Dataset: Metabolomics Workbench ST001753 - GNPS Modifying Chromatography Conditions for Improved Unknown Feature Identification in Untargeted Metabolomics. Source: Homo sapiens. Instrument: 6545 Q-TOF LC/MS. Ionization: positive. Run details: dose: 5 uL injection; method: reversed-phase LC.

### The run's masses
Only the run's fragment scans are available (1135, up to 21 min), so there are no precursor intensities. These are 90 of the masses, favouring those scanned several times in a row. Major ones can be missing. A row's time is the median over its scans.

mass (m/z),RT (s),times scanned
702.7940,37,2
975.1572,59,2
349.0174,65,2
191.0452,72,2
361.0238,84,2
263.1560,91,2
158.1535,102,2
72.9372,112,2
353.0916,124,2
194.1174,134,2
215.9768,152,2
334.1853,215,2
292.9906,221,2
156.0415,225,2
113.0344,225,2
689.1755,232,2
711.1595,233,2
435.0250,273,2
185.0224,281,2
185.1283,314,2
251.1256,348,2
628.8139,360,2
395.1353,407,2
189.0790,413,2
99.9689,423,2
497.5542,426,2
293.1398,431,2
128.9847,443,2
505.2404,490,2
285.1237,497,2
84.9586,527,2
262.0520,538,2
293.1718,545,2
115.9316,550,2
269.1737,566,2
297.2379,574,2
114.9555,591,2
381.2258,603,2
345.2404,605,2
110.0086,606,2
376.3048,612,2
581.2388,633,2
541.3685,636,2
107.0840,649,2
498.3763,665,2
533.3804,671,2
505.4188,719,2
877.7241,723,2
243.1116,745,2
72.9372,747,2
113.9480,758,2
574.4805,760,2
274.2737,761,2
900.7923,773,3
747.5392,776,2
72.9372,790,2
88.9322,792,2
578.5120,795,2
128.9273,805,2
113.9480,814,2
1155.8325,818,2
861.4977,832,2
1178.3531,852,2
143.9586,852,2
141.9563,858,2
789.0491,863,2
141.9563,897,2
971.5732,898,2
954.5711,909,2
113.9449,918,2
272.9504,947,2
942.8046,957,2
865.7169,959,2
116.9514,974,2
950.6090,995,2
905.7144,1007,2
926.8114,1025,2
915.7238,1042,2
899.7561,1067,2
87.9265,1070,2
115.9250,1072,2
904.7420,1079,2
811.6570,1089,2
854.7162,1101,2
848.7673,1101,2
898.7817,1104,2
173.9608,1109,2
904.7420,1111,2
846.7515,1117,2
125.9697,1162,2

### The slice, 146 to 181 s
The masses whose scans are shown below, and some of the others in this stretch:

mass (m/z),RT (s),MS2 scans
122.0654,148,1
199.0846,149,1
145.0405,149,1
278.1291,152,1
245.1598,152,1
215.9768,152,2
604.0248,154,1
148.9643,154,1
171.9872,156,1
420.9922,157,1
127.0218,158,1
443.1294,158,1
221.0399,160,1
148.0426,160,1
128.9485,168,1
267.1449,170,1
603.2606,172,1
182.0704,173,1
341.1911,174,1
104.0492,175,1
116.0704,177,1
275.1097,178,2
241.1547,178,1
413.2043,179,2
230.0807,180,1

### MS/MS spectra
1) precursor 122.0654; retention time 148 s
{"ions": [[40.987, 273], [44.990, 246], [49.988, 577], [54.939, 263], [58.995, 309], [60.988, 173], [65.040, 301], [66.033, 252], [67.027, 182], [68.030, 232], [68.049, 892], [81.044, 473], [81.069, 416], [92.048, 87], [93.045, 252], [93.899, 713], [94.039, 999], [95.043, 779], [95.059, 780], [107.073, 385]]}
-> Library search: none. Formula: undetermined.

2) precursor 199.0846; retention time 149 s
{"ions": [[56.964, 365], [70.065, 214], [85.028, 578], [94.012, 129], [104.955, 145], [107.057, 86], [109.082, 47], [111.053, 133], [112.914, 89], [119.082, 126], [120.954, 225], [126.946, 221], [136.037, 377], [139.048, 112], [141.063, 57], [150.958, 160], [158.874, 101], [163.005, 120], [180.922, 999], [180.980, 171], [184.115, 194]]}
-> Ion formula C10H12N2NaO+; adduct and structure open. This ion alone may not settle the call. Much of the strong signal is not assigned to this ion.

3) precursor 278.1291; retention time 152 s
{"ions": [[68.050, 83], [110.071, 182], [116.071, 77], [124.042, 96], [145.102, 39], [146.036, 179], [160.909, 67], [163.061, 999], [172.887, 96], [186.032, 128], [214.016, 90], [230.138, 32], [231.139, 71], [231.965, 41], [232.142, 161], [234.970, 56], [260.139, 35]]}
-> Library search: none. Candidate ion formulas, none certain: C9H20N5O3S+ 0.08. Fragments with one fitting formula: 116.071 C5H10NO2+, 110.071 C5H8N3+, 68.050 C4H6N+. Commonly read as 110.071 (histidine immonium), though other structures fit.

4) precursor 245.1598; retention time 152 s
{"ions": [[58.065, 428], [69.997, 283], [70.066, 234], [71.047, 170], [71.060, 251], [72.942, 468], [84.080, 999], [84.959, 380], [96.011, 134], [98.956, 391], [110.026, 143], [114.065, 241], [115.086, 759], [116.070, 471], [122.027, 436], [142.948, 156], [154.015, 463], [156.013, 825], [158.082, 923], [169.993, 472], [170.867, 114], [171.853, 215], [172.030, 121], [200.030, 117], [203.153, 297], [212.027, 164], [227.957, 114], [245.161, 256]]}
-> Tentative composition C10H21N4O3+. The call may need more than this one scan. Much of the strong signal is not assigned to this ion.

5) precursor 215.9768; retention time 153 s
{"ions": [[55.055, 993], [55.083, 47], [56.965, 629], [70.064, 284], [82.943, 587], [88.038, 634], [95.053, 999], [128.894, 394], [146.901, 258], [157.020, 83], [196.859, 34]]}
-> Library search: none. Formula: undetermined.

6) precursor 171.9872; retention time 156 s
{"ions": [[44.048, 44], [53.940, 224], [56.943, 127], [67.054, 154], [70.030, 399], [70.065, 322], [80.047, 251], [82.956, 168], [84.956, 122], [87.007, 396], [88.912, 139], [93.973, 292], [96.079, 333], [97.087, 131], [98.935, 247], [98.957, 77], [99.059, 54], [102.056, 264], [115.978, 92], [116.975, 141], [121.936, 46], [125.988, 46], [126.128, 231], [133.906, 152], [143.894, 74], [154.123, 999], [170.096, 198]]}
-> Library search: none. Formula: undetermined.

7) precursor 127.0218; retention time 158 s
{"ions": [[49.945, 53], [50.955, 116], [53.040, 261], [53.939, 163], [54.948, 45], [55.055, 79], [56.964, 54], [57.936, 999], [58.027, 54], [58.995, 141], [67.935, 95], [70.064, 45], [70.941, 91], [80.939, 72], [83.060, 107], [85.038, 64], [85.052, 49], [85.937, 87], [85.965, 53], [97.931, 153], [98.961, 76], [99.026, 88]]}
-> Tentative composition C6H7OS+. This ion alone may not settle the call. Much of the strong signal is not assigned to this ion.

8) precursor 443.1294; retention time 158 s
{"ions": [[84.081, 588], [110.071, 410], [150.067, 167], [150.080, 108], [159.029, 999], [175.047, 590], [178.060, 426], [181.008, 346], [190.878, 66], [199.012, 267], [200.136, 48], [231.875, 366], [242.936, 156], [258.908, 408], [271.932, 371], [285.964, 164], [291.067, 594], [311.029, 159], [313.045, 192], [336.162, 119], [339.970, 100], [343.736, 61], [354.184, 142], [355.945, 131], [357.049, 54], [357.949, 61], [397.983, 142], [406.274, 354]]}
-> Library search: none. Formula: undetermined. Fragments with one fitting formula: 110.071 C5H8N3+, 84.081 C5H10N+. Commonly read as 110.071 (histidine immonium), 84.081 (lysine or pipecolate immonium), though other structures fit.

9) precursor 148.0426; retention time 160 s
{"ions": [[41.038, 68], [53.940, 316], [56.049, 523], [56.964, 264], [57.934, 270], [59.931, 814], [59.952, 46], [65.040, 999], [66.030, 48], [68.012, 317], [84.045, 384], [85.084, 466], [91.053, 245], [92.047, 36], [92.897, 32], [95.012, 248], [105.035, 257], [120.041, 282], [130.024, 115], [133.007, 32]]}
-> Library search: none. Formula: undetermined. Fragments with one fitting formula: 84.045 C4H6NO+, 56.049 C3H6N+, 41.038 C3H5+. Commonly read as 84.045 (glutamate or glutamine fragment), though other structures fit.

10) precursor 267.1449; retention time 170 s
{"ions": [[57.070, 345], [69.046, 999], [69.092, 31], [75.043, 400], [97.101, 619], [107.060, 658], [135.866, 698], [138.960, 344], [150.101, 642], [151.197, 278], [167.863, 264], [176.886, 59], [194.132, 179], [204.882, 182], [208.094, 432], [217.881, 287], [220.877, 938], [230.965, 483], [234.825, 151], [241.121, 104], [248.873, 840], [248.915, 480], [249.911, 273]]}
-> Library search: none. Formula: undetermined. Fragments with one fitting formula: 97.101 C7H13+, 75.043 C3H7O2+, 57.070 C4H9+.

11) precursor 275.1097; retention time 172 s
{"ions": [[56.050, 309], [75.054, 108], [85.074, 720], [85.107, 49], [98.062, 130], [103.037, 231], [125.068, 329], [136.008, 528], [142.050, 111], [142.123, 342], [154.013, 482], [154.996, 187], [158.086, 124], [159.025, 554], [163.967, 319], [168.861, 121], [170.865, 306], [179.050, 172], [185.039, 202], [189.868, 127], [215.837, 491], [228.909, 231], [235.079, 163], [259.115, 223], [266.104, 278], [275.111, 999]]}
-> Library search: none. Formula: undetermined. Fragments with one fitting formula: 142.050 C6H8NO3+, 75.054 C2H7N2O+, 56.050 C3H6N+.

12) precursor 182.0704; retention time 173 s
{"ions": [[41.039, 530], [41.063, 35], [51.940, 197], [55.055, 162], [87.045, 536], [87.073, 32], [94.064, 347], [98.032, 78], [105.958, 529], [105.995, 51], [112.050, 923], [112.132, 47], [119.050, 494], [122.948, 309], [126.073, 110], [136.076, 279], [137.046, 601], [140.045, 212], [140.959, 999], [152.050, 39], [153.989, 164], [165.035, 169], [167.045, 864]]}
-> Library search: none. Formula: undetermined. Fragments with one fitting formula: 87.045 C4H7O2+, 41.039 C3H5+.

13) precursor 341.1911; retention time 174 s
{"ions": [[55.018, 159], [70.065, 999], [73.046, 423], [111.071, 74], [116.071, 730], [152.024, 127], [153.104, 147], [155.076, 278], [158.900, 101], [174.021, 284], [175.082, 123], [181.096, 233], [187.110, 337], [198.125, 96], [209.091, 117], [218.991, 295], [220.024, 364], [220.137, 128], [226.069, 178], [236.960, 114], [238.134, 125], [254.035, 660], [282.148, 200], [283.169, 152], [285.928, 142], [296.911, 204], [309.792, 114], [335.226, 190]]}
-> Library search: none. Formula: undetermined. Fragments with one fitting formula: 116.071 C5H10NO2+, 70.065 C4H8N+, 55.018 C3H3O+. Commonly read as 70.065 (proline immonium), though other structures fit.

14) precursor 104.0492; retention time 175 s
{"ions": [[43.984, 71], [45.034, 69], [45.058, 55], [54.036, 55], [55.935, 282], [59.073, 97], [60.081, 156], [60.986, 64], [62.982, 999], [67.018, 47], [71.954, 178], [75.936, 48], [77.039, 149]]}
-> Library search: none. Formula: undetermined. Precursor loses HCN to 77.039. Fragments with one fitting formula: 77.039 C6H5+, 45.034 C2H5O+.

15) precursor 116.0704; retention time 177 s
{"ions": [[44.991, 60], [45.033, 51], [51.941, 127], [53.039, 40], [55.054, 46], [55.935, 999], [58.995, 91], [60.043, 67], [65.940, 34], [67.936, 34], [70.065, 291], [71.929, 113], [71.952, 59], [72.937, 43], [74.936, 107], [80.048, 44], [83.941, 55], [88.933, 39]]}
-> Ion formula C5H10NO2+; adduct and structure open. Much of the strong signal is not assigned to this ion.

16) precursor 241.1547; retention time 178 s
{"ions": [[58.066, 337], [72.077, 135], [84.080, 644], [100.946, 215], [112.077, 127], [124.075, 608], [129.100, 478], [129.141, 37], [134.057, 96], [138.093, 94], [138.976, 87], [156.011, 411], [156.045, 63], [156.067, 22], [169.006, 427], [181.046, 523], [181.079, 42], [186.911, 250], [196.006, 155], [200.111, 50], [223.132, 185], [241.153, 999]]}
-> Ion C12H21N2O3+, likely [M+H]+ of C12H20N2O3; structure open.

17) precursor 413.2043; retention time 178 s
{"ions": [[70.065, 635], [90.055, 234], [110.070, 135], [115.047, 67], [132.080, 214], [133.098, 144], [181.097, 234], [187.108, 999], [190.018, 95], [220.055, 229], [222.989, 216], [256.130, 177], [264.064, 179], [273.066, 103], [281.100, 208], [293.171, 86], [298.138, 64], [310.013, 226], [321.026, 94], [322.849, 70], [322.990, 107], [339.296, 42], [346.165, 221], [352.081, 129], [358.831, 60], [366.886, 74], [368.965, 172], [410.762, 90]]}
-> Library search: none. Formula: undetermined. Fragments with one fitting formula: 132.080 C9H10N+, 90.055 C3H8NO2+, 70.065 C4H8N+. Commonly read as 70.065 (proline immonium), though other structures fit.

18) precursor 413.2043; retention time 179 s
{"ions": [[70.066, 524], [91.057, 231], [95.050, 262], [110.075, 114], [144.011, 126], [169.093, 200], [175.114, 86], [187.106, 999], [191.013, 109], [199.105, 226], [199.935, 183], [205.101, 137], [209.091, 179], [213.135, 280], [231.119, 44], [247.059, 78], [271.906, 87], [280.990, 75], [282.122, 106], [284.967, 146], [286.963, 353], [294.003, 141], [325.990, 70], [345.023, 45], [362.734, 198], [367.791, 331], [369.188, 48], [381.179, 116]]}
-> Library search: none. Formula: undetermined. Precursor loses CH4O to 381.179. Fragments with one fitting formula: 95.050 C6H7O+, 70.066 C4H8N+. Commonly read as 70.066 (proline immonium), though other structures fit.

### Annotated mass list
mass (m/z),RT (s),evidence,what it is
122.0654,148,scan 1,unknown
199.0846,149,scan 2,probably C10H12N2NaO+ (the spectrum may be mixed)
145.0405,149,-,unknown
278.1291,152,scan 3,unknown
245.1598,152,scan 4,tentatively C10H21N4O3+ (the spectrum may be mixed)
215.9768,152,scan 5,unknown
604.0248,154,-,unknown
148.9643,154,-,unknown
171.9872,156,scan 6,unknown
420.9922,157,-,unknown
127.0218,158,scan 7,tentatively C6H7OS+ (the spectrum may be mixed)
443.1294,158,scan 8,unknown
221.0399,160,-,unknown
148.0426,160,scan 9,unknown
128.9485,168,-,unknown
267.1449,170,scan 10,unknown
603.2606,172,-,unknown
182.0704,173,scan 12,unknown
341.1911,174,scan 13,unknown
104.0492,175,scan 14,unknown
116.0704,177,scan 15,probably C5H10NO2+ (the spectrum may be mixed)
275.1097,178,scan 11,unknown
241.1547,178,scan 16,probably C12H20N2O3 [M+H]+
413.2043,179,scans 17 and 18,unknown
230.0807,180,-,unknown